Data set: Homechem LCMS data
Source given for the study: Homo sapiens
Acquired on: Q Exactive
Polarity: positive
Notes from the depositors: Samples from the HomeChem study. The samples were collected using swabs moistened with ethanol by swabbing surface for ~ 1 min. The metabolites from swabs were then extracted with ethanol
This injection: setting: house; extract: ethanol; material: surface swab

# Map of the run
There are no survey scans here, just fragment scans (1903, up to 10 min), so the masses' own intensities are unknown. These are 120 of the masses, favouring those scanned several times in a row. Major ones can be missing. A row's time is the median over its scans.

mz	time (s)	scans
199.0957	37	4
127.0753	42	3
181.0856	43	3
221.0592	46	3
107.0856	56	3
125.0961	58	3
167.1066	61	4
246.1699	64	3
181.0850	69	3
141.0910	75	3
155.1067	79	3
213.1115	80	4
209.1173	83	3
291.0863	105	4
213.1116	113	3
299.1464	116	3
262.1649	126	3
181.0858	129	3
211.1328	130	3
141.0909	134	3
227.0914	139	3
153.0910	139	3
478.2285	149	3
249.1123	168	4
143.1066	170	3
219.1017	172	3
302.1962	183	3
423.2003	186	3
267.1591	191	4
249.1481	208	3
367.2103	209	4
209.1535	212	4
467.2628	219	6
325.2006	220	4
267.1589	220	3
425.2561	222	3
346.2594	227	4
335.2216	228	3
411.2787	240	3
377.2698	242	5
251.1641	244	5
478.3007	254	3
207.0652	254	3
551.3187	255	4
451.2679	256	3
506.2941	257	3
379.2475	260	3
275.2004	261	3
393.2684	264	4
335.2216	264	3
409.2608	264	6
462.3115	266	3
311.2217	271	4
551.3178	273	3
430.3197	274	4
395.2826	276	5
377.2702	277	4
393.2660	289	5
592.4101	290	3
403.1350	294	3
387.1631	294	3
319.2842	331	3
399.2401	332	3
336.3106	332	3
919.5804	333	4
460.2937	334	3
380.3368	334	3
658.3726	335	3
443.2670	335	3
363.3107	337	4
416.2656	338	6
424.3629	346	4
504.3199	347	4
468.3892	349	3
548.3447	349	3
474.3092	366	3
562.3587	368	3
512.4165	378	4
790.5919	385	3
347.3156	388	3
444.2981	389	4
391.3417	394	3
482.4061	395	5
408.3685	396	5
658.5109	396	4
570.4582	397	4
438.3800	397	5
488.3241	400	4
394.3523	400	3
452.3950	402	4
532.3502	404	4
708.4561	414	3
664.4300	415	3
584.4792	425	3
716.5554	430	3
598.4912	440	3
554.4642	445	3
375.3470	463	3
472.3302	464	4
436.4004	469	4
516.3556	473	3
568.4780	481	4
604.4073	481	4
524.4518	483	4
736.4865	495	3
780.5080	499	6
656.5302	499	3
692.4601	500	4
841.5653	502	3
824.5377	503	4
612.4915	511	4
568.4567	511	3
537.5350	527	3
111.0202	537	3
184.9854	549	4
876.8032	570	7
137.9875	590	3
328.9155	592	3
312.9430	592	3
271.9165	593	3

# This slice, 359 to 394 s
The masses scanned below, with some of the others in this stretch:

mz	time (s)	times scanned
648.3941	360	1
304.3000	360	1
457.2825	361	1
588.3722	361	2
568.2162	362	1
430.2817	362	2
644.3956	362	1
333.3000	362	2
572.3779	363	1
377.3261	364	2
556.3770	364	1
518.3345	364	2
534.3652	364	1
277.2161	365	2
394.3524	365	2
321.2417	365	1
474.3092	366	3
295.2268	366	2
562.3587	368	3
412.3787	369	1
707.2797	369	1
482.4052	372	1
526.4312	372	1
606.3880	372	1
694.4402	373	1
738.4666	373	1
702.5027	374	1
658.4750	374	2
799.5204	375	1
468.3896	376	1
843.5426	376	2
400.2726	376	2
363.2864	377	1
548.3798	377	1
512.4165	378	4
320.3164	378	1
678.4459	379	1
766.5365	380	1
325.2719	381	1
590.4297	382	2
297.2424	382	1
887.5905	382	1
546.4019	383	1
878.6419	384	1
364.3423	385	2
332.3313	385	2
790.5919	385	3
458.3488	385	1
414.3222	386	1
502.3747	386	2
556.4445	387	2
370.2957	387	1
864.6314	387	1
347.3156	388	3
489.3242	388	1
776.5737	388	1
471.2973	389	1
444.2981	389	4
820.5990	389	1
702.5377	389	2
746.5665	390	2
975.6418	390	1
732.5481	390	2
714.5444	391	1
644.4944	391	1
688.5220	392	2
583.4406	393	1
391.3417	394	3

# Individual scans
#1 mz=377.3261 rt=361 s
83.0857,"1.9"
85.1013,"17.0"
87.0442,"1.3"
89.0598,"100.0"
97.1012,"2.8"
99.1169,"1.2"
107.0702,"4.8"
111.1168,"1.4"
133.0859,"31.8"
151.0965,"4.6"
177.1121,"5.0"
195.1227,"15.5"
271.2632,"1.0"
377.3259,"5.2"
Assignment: Composition C21H45O5+; not identified further. Class: Organooxygen compounds.
Peak assignments:
  85.1013: C6H13+
  107.0702: C4H11O3+
  151.0965: C6H15O4+
  195.1227: C8H19O5+
  377.3259: C21H45O5+ precursor

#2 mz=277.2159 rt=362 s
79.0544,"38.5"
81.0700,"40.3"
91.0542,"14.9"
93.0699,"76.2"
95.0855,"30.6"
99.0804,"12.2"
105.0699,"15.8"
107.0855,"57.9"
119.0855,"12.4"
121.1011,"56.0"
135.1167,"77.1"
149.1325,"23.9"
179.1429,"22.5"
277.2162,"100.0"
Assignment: Composition C18H29O2+; not identified further.
Peak assignments:
  79.0544: C6H7+
  81.0700: C6H9+
  91.0542: C7H7+
  93.0699: C7H9+
  95.0855: C7H11+
  99.0804: C6H11O+
  105.0699: C8H9+
  107.0855: C8H11+
  119.0855: C9H11+
  121.1011: C9H13+
  135.1167: C10H15+
  149.1325: C11H17+
  179.1429: C12H19O+ (loss of C6H10O)
  277.2162: C18H29O2+ precursor

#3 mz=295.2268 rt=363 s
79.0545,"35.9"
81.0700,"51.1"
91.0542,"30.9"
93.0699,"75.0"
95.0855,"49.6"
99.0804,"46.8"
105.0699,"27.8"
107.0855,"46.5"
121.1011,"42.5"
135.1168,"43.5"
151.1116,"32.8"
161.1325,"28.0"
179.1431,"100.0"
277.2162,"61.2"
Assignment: Likely formula C18H30O3 ([M+H]+, ion C18H31O3+).
Peak assignments:
  79.0545: C6H7+
  81.0700: C6H9+
  91.0542: C7H7+
  93.0699: C7H9+
  95.0855: C7H11+
  99.0804: C6H11O+
  105.0699: C8H9+
  107.0855: C8H11+
  121.1011: C9H13+
  135.1168: C10H15+
  151.1116: C10H15O+
  161.1325: C12H17+
  179.1431: C12H19O+
  277.2162: C18H29O2+ (loss of H2O)

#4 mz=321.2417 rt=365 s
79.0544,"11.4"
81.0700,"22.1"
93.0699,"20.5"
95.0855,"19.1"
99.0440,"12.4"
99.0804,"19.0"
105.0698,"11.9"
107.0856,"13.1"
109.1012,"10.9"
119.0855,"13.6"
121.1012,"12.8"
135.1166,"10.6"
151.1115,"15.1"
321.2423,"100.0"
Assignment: Composition C20H33O3+; not identified further.
Peak assignments:
  79.0544: C6H7+
  81.0700: C6H9+
  93.0699: C7H9+
  95.0855: C7H11+
  99.0440: C5H7O2+
  99.0804: C6H11O+
  105.0698: C8H9+
  107.0856: C8H11+
  109.1012: C8H13+
  119.0855: C9H11+
  121.1012: C9H13+
  135.1166: C10H15+
  151.1115: C10H15O+
  321.2423: C20H33O3+ precursor

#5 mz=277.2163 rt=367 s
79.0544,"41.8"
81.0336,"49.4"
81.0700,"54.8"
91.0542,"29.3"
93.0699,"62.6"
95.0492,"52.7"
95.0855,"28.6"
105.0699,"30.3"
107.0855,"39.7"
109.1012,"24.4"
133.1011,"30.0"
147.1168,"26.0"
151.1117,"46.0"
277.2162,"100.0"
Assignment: Composition C18H29O2+; not identified further.
Peak assignments:
  79.0544: C6H7+
  81.0336: C5H5O+
  81.0700: C6H9+
  91.0542: C7H7+
  93.0699: C7H9+
  95.0492: C6H7O+
  95.0855: C7H11+
  105.0699: C8H9+
  107.0855: C8H11+
  109.1012: C8H13+
  133.1011: C10H13+
  147.1168: C11H15+
  151.1117: C10H15O+
  277.2162: C18H29O2+ precursor

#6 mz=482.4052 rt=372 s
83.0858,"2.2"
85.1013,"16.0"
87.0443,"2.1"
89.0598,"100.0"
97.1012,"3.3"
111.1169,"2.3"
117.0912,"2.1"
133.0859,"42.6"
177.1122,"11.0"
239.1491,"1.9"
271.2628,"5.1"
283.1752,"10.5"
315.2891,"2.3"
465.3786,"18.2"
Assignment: Likely formula C25H52O7 ([M+NH4]+, ion C25H56NO7+).
Peak assignments:
  85.1013: C6H13+
  283.1752: C12H27O7+
  465.3786: C25H53O7+ (loss of NH3)

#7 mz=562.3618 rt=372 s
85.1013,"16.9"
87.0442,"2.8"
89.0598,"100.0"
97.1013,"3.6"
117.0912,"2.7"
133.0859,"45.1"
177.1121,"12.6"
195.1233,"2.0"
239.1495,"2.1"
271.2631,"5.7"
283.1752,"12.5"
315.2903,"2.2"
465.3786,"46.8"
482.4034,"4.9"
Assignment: Likely formula C25H52O10S ([M+NH4]+, ion C25H56NO10S+). Class: Organic sulfuric acids and derivatives.
Peak assignments:
  85.1013: C6H13+
  89.0598: C4H9O2+
  133.0859: C6H13O3+
  177.1121: C8H17O4+
  271.2631: C17H35O2+
  283.1752: C12H27O7+
  465.3786: C25H53O7+ (loss of H3NO3S)
Possible structures for C25H52O10S [M+NH4]+ (probability):
  CCCCCCCCCCCCCOCCOCCOCCOCCOCCOCCOS(=O)(=O)O, p=47%
  none of these, p=53%

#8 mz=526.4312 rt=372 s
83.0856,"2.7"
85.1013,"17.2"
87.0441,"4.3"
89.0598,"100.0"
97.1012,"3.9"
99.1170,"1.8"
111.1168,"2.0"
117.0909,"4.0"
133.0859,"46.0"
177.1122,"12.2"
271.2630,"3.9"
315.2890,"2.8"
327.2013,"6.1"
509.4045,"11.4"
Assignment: Likely formula C27H56O8 ([M+NH4]+, ion C27H60NO8+). Class: Organooxygen compounds.
Peak assignments:
  85.1013: C6H13+
  87.0441: C4H7O2+
  327.2013: C14H31O8+
  509.4045: C27H57O8+ (loss of NH3)
Possible structures for C27H56O8 [M+NH4]+ (probability):
  CCCCCCCCCCCCCOCCOCCOCCOCCOCCOCCOCCO, p=19%
  CCCCCCCCCCCC(C)OCCOCCOCCOCCOCCOCCOCCO (in silico), p=10%
  none of these, p=71%

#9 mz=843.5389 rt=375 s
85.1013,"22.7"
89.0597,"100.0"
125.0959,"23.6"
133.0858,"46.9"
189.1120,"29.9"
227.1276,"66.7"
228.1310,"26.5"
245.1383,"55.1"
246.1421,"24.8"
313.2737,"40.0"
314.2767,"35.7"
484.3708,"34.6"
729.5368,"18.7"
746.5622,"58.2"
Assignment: Low-mass fragments fit 133.0858 C6H13O3+, 125.0959 C8H13O+, 89.0597 C4H9O2+, 85.1013 C6H13+.

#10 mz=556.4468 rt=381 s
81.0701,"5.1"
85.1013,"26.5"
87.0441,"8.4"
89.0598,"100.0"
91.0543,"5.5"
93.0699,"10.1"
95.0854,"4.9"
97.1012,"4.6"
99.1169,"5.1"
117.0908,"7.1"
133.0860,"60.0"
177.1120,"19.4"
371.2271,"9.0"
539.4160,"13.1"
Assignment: Low-mass fragments fit 133.0860 C6H13O3+, 117.0908 C6H13O2+, 99.1169 C7H15+, 93.0699 C7H9+, 91.0543 C7H7+, 89.0598 C4H9O2+, 87.0441 C4H7O2+, 85.1013 C6H13+, 81.0701 C6H9+.

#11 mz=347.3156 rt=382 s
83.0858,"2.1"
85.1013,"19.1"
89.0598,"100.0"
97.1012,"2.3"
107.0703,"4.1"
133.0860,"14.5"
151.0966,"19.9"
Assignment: Composition C20H43O4+; not identified further. Class: Organooxygen compounds.
Peak assignments:
  85.1013: C6H13+
  107.0703: C4H11O3+
  151.0966: C6H15O4+

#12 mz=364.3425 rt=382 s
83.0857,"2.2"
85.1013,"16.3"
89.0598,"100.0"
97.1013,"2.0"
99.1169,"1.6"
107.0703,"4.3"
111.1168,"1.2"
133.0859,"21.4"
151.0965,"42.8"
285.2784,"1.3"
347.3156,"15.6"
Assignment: [M+NH4]+ of C20H42O4; a weak lead is 2-[2-(2-tetradecoxyethoxy)ethoxy]ethanol, CCCCCCCCCCCCCCOCCOCCOCCO or something close to it. Class: Organooxygen compounds.
Peak assignments:
  85.1013: C6H13+
  107.0703: C4H11O3+
  151.0965: C6H15O4+
  347.3156: C20H43O4+ (loss of NH3)

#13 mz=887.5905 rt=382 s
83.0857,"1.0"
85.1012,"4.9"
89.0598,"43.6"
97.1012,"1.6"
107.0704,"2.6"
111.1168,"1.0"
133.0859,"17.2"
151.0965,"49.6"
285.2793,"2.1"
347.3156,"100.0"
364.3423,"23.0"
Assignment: Low-mass fragments fit 151.0965 C6H15O4+, 133.0859 C6H13O3+, 89.0598 C4H9O2+.

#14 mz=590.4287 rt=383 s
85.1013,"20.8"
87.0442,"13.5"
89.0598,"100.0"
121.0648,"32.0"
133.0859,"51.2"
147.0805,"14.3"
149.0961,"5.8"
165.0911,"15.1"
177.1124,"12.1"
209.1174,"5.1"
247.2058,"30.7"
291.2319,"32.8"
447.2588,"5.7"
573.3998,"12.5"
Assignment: [M+NH4]+ of C31H56O9; a weak lead is CCCCCCCCCc1ccc(OCCOCCOCCOCCOCCOCCOCCOCCO)cc1 or something close to it. Class: Phenol ethers.
Peak assignments:
  85.1013: C6H13+
  87.0442: C4H7O2+
  121.0648: C8H9O+
  147.0805: C10H11O+
  149.0961: C10H13O+
  165.0911: C10H13O2+
  209.1174: C12H17O3+
  247.2058: C17H27O+
  291.2319: C19H31O2+
  447.2588: C22H39O9+
  573.3998: C31H57O9+ (loss of NH3)
Possible structures for C31H56O9 [M+NH4]+ (probability):
  CCCCCCCCCc1ccc(OCCOCCOCCOCCOCCOCCOCCOCCO)cc1, p=30%
  CCCCCCC(C)(C)c1ccc(OCCOCCOCCOCCOCCOCCOCCOCCO)cc1, p=20%
  none of these, p=50%

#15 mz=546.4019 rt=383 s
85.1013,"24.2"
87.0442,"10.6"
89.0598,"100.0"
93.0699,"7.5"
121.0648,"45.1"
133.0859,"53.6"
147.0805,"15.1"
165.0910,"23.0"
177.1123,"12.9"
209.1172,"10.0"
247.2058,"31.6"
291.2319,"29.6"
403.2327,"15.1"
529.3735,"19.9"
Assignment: [M+NH4]+ of C29H52O8; a weak lead is CCCCCCCCCc1ccc(OCCOCCOCCOCCOCCOCCOCCO)cc1 or something close to it. Class: Benzene and substituted derivatives.
Peak assignments:
  85.1013: C6H13+
  87.0442: C4H7O2+
  93.0699: C7H9+
  121.0648: C8H9O+
  147.0805: C10H11O+
  165.0910: C10H13O2+
  209.1172: C12H17O3+
  247.2058: C17H27O+
  291.2319: C19H31O2+
  403.2327: C20H35O8+
  529.3735: C29H53O8+ (loss of NH3)
Possible structures for C29H52O8 [M+NH4]+ (probability):
  CCCCCCCCCc1ccc(OCCOCCOCCOCCOCCOCCOCCO)cc1, p=22%
  CCCCCCC(C)(C)c1ccc(OCCOCCOCCOCCOCCOCCOCCO)cc1, p=18%
  none of these, p=60%

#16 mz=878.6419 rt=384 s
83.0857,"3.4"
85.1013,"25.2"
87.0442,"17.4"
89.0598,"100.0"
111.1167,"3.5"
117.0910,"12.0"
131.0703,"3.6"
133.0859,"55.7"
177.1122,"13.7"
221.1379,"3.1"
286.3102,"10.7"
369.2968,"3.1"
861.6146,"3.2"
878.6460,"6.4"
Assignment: [M+NH4]+ of C43H88O16; a weak lead is CCCCCCCCCCCCCOCCOCCOCCOCCOCCOCCOCCOCCOCCOCCOCCOCCOCCOCCOCCO or something close to it. Class: Organooxygen compounds.
Peak assignments:
  85.1013: C6H13+
  87.0442: C4H7O2+
  89.0598: C4H9O2+
  117.0910: C6H13O2+
  133.0859: C6H13O3+
  177.1122: C8H17O4+
  286.3102: C18H40NO+
  878.6460: C43H92NO16+ precursor
Possible structures for C43H88O16 [M+NH4]+ (probability):
  CCCCCCCCCCCCCOCCOCCOCCOCCOCCOCCOCCOCCOCCOCCOCCOCCOCCOCCOCCO, p=14%
  none of these, p=86%

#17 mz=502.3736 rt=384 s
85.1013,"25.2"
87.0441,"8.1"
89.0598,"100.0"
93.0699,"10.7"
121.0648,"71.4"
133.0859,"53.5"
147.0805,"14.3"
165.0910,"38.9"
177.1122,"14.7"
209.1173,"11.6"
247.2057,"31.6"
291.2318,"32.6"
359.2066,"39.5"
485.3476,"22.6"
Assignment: Likely formula C27H48O7 ([M+NH4]+, ion C27H52NO7+). Class: Benzene and substituted derivatives.
Peak assignments:
  85.1013: C6H13+
  87.0441: C4H7O2+
  93.0699: C7H9+
  121.0648: C8H9O+
  147.0805: C10H11O+
  165.0910: C10H13O2+
  209.1173: C12H17O3+
  247.2057: C17H27O+
  359.2066: C18H31O7+
  485.3476: C27H49O7+ (loss of NH3)
Possible structures for C27H48O7 [M+NH4]+ (probability):
  CCCCCCC(C)(C)c1ccc(OCCOCCOCCOCCOCCOCCO)cc1, p=21%
  CCCCCCCCCc1ccc(OCCOCCOCCOCCOCCOCCO)cc1, p=14%
  none of these, p=65%

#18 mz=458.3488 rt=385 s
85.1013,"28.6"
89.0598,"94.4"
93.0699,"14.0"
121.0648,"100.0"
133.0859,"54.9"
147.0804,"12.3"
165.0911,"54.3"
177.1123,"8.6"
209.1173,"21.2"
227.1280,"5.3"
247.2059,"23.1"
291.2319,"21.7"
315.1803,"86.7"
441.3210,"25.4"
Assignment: Likely formula C25H44O6 ([M+NH4]+, ion C25H48NO6+). Class: Benzene and substituted derivatives.
Peak assignments:
  85.1013: C6H13+
  93.0699: C7H9+
  121.0648: C8H9O+
  147.0804: C10H11O+
  165.0911: C10H13O2+
  209.1173: C12H17O3+
  227.1280: C12H19O4+
  247.2059: C17H27O+
  315.1803: C16H27O6+
  441.3210: C25H45O6+ (loss of NH3)
Possible structures for C25H44O6 [M+NH4]+ (probability):
  CCCCCCC(C)(C)c1ccc(OCCOCCOCCOCCOCCO)cc1, p=28%
  CCCCCCCCCc1ccc(OCCOCCOCCOCCOCCO)cc1, p=14%
  none of these, p=58%

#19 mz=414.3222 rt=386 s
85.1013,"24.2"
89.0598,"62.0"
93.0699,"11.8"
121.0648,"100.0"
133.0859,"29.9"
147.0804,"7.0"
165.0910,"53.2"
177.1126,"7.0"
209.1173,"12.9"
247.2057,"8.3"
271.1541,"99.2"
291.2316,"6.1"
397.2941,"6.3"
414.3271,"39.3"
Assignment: Likely formula C23H40O5 ([M+NH4]+, ion C23H44NO5+).
Peak assignments:
  85.1013: C6H13+
  93.0699: C7H9+
  121.0648: C8H9O+
  147.0804: C10H11O+
  165.0910: C10H13O2+
  209.1173: C12H17O3+
  271.1541: C14H23O5+
  397.2941: C23H41O5+ (loss of NH3)

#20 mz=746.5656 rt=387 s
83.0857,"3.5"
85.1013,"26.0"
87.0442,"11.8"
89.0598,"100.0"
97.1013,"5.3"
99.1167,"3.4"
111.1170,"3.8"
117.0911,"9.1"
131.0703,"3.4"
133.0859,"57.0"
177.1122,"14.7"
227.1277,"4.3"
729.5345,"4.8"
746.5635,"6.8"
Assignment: [M+NH4]+ of C37H76O13; a weak lead is CCCCCCCCCCCCCOCCOCCOCCOCCOCCOCCOCCOCCOCCOCCOCCOCCO or something close to it.
Peak assignments:
  85.1013: C6H13+
  87.0442: C4H7O2+
  89.0598: C4H9O2+
  97.1013: C7H13+
  117.0911: C6H13O2+
  133.0859: C6H13O3+
  177.1122: C8H17O4+
  227.1277: C12H19O4+
  729.5345: C37H77O13+ (loss of NH3)
  746.5635: C37H80NO13+ precursor
Possible structures for C37H76O13 [M+NH4]+ (probability):
  CCCCCCCCCCCCCOCCOCCOCCOCCOCCOCCOCCOCCOCCOCCOCCOCCO, p=37%
  CC(C)CCCCCCCCCCOCCOCCOCCOCCOCCOCCOCCOCCOCCOCCOCCOCCO, p=4%
  none of these, p=59%

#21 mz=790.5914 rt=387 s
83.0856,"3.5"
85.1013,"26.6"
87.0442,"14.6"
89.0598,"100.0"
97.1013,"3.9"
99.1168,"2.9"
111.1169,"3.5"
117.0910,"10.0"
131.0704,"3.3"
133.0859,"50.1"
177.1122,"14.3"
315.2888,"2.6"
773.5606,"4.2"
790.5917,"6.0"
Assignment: Likely formula C39H80O14 ([M+NH4]+, ion C39H84NO14+).
Peak assignments:
  85.1013: C6H13+
  87.0442: C4H7O2+
  89.0598: C4H9O2+
  117.0910: C6H13O2+
  133.0859: C6H13O3+
  177.1122: C8H17O4+
  773.5606: C39H81O14+ (loss of NH3)
  790.5917: C39H84NO14+ precursor
Possible structures for C39H80O14 [M+NH4]+ (probability):
  CCCCCCCCCCCCCOCCOCCOCCOCCOCCOCCOCCOCCOCCOCCOCCOCCOCCO, p=45%
  CC(C)CCCCCCCCCCOCCOCCOCCOCCOCCOCCOCCOCCOCCOCCOCCOCCOCCO, p=5%
  none of these, p=50%

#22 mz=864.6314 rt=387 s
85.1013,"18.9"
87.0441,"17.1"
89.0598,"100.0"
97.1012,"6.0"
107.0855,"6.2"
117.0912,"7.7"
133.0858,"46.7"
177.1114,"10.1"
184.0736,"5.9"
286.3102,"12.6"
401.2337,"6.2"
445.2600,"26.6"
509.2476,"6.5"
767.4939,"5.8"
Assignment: Low-mass fragments fit 133.0858 C6H13O3+, 117.0912 C6H13O2+, 107.0855 C8H11+, 97.1012 C7H13+, 89.0598 C4H9O2+, 87.0441 C4H7O2+, 85.1013 C6H13+.

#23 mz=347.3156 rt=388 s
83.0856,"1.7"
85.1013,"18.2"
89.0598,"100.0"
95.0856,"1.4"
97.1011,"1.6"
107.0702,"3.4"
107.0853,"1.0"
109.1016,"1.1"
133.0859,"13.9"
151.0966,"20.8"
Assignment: Comes out with scan 12, and together they fit one molecule, C20H42O4, as [M+NH4]+ there and [M+H]+ here. So this ion is probably C20H43O4+.
Peak assignments:
  85.1013: C6H13+
  151.0966: C6H15O4+

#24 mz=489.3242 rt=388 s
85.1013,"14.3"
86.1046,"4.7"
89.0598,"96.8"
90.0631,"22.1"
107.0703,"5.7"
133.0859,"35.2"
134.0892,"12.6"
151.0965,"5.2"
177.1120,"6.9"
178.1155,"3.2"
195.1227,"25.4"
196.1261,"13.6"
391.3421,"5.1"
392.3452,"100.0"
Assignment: Low-mass fragments fit 151.0965 C6H15O4+, 133.0859 C6H13O3+, 107.0703 C4H11O3+, 89.0598 C4H9O2+, 85.1013 C6H13+.

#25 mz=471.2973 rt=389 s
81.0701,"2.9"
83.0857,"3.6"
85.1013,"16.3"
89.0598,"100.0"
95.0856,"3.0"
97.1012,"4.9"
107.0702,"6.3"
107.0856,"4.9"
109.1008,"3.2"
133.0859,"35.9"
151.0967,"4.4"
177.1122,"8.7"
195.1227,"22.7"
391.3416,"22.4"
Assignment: [M+H]+ of C22H46O8S; a weak lead is CCCCCCCCCCCCCCOCCOCCOCCOCCOS(=O)(=O)O or something close to it. Class: Organic sulfuric acids and derivatives.
Peak assignments:
  85.1013: C6H13+
  89.0598: C4H9O2+
  97.1012: C7H13+
  107.0702: C4H11O3+
  107.0856: C8H11+
  133.0859: C6H13O3+
  151.0967: C6H15O4+
  177.1122: C8H17O4+
  195.1227: C8H19O5+
  391.3416: C22H47O5+ (loss of SO3)

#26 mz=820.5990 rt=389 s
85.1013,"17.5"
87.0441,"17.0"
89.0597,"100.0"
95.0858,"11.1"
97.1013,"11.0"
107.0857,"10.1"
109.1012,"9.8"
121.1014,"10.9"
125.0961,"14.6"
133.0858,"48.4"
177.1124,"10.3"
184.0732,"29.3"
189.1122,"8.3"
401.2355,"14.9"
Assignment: Best ion formula, uncertain: C40H86NO15+.
Peak assignments:
  85.1013: C6H13+
  87.0441: C4H7O2+
  89.0597: C4H9O2+
  95.0858: C7H11+
  97.1013: C7H13+
  107.0857: C8H11+
  109.1012: C8H13+
  121.1014: C9H13+
  125.0961: C8H13O+
  133.0858: C6H13O3+
  177.1124: C8H17O4+
  189.1122: C9H17O4+
Possible structures for C40H82O15 [M+NH4]+ (probability):
  CCCCCCCCCCCCOCCOCCOCCOCCOCCOCCOCCOCCOCCOCCOCCOCCOCCOCCO, p=38%
  CCCCCCOCCOCCOCCOCCOCCOCCOCCOCCOCCOCCOCCOCCOCCOCCOCCCCCC, p=7%
  none of these, p=55%

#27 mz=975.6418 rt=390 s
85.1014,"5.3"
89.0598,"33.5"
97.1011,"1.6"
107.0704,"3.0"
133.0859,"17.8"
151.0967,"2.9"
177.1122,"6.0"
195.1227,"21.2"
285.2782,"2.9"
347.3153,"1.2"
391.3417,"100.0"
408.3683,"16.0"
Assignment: Low-mass fragments fit 133.0859 C6H13O3+, 89.0598 C4H9O2+, 85.1014 C6H13+.

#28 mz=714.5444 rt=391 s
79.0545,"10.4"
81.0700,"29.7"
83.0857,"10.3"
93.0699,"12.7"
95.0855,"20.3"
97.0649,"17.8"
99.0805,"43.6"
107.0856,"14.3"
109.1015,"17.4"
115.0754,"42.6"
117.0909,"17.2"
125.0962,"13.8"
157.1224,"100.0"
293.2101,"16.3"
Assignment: Ranked ion formulas (unconfirmed): C40H77NO7P+ 0.66; C47H72NO4+ 0.33. Top candidate: [M+H]+ of C40H76NO7P. Under C40H77NO7P+: peaks explained: 293.2101 C18H29O3+, 157.1224 C9H17O2+, 125.0962 C8H13O+, 117.0909 C6H13O2+, 115.0754 C6H11O2+, 109.1015 C8H13+, 107.0856 C8H11+, 99.0805 C6H11O+, 97.0649 C6H9O+, 95.0855 C7H11+, 93.0699 C7H9+, 83.0857 C6H11+, 81.0700 C6H9+, 79.0545 C6H7+.

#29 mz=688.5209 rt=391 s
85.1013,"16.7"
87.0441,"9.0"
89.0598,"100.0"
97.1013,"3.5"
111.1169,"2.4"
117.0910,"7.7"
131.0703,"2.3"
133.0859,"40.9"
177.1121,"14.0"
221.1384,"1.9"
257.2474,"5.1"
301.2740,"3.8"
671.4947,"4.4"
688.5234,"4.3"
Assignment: Level 3: related to the [M+NH4]+ ion of Polidocanol, CCCCCCCCCCCCOCCOCCOCCOCCOCCOCCOCCOCCOCCO, with +C4H8O2 (+88.0524 Da). Ion C34H74NO12+, neutral C34H70O12. The scaffold is a hypothesis.
Peak assignments:
  85.1013: C6H13+
  87.0441: C4H7O2+
  89.0598: C4H9O2+
  97.1013: C7H13+
  111.1169: C8H15+
  117.0910: C6H13O2+
  131.0703: C6H11O3+
  133.0859: C6H13O3+
  177.1121: C8H17O4+
  221.1384: C10H21O5+
  257.2474: C16H33O2+
  301.2740: C18H37O3+
  671.4947: C34H71O12+ (loss of NH3)
  688.5234: C34H74NO12+ precursor

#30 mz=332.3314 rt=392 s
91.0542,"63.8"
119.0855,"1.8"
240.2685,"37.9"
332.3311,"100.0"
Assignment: Benzyl-dimethyl-tetradecylammonium, CCCCCCCCCCCCCC[N+](C)(C)Cc1ccccc1 or a close isomer (C23H42N, [M]+). Class: Benzene and substituted derivatives.
Peak assignments:
  91.0542: C7H7+
  240.2685: C16H34N+ (loss of C7H8)
  332.3311: C23H42N+ precursor

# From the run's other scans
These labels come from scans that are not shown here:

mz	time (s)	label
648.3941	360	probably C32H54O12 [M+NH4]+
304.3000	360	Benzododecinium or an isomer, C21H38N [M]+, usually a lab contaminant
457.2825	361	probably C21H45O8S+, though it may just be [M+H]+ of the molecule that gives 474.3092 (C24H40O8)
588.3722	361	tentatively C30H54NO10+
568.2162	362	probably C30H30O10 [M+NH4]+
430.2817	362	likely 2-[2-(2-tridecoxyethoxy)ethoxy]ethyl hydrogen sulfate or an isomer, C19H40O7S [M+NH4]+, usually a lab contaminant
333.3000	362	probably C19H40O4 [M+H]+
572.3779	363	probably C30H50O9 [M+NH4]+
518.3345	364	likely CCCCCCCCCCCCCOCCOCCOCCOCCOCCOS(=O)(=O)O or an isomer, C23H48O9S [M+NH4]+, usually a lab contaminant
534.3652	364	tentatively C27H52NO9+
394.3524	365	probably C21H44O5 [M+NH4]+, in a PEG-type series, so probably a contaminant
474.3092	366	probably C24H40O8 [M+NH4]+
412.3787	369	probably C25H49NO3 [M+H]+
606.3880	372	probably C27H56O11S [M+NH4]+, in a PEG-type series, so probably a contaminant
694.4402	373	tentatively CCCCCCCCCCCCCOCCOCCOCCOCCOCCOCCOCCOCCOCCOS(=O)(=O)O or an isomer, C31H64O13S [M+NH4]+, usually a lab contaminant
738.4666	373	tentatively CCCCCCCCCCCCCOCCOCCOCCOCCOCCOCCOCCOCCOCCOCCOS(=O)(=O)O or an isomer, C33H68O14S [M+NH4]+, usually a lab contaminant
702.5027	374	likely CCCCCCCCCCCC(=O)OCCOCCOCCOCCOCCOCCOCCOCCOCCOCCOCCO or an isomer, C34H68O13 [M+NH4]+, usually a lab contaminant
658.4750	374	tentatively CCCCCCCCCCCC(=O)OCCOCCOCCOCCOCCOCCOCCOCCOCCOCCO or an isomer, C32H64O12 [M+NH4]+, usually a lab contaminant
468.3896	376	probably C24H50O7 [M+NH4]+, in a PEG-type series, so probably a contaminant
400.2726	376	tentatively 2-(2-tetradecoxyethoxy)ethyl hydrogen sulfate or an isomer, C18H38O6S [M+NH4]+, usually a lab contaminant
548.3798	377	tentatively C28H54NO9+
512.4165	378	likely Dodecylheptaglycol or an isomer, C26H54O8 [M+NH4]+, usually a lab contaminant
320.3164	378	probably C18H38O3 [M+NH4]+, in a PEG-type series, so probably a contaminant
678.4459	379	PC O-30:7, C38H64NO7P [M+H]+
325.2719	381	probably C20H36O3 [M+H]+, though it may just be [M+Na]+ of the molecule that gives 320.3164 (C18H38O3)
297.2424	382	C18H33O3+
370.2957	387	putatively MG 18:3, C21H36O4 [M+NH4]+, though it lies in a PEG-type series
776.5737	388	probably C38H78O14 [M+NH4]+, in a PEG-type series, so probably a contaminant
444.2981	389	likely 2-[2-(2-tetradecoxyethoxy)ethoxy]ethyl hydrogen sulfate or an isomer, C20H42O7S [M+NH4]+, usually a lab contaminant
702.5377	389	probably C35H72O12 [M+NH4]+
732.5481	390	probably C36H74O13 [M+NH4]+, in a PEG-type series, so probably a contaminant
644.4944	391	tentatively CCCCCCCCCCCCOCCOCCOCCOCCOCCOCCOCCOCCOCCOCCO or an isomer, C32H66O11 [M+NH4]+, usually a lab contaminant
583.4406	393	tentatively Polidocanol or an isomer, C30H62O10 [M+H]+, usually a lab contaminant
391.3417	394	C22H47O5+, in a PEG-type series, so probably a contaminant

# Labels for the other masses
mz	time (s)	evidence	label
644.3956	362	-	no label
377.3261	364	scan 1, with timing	probably [M+H]+ of the molecule that gives 394.3524 (C21H44O5), in a PEG-type series, so probably a contaminant
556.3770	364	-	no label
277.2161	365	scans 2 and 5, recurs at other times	C18H29O2+ (perhaps background, or a peak's tail)
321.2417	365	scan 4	C20H33O3+
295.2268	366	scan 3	probably C18H30O3 [M+H]+
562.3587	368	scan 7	probably C25H52O10S [M+NH4]+
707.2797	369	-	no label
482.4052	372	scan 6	probably C25H52O7 [M+NH4]+, in a PEG-type series, so probably a contaminant
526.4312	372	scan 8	probably C27H56O8 [M+NH4]+, in a PEG-type series, so probably a contaminant
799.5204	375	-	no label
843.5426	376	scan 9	no label
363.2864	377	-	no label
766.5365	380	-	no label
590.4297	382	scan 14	tentatively CCCCCCCCCc1ccc(OCCOCCOCCOCCOCCOCCOCCOCCO)cc1 or an isomer, C31H56O9 [M+NH4]+, usually a lab contaminant
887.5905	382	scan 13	no label
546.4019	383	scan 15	tentatively CCCCCCCCCc1ccc(OCCOCCOCCOCCOCCOCCOCCO)cc1 or an isomer, C29H52O8 [M+NH4]+, usually a lab contaminant
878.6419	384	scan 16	tentatively CCCCCCCCCCCCCOCCOCCOCCOCCOCCOCCOCCOCCOCCOCCOCCOCCOCCOCCOCCO or an isomer, C43H88O16 [M+NH4]+, usually a lab contaminant
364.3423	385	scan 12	tentatively 2-[2-(2-tetradecoxyethoxy)ethoxy]ethanol or an isomer, C20H42O4 [M+NH4]+, usually a lab contaminant
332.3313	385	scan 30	Benzyl-dimethyl-tetradecylammonium or an isomer, C23H42N [M]+, usually a lab contaminant
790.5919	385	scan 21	probably C39H80O14 [M+NH4]+
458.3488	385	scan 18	probably C25H44O6 [M+NH4]+, in a PEG-type series, so probably a contaminant
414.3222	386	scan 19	probably C23H40O5 [M+NH4]+, in a PEG-type series, so probably a contaminant
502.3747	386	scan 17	probably C27H48O7 [M+NH4]+, in a PEG-type series, so probably a contaminant
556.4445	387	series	probably an ethoxylated polymer, in a series with steps of C2H4O
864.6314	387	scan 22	no label
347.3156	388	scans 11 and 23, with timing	probably [M+H]+ of the molecule that gives 364.3423 (tentatively 2-[2-(2-tetradecoxyethoxy)ethoxy]ethanol or an isomer), usually a lab contaminant
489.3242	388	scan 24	no label
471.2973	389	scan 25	tentatively CCCCCCCCCCCCCCOCCOCCOCCOCCOS(=O)(=O)O or an isomer, C22H46O8S [M+H]+, usually a lab contaminant
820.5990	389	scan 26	tentatively C40H86NO15+, in a PEG-type series, so probably a contaminant
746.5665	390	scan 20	tentatively CCCCCCCCCCCCCOCCOCCOCCOCCOCCOCCOCCOCCOCCOCCOCCOCCO or an isomer, C37H76O13 [M+NH4]+, usually a lab contaminant
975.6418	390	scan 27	no label
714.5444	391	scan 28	no label
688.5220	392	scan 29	probably C34H70O12 [M+NH4]+, in a PEG-type series, so probably a contaminant

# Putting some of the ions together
- At 365 s, 2 masses probably come from one molecule, C21H44O5, in a PEG-type series, so probably a contaminant: 394.3524 [M+NH4]+ and 377.3261 [M+H]+.
- At 385 s, 2 masses probably come from one molecule, tentatively 2-[2-(2-tetradecoxyethoxy)ethoxy]ethanol or an isomer (C20H42O4), usually a lab contaminant: 364.3423 [M+NH4]+ and 347.3156 [M+H]+.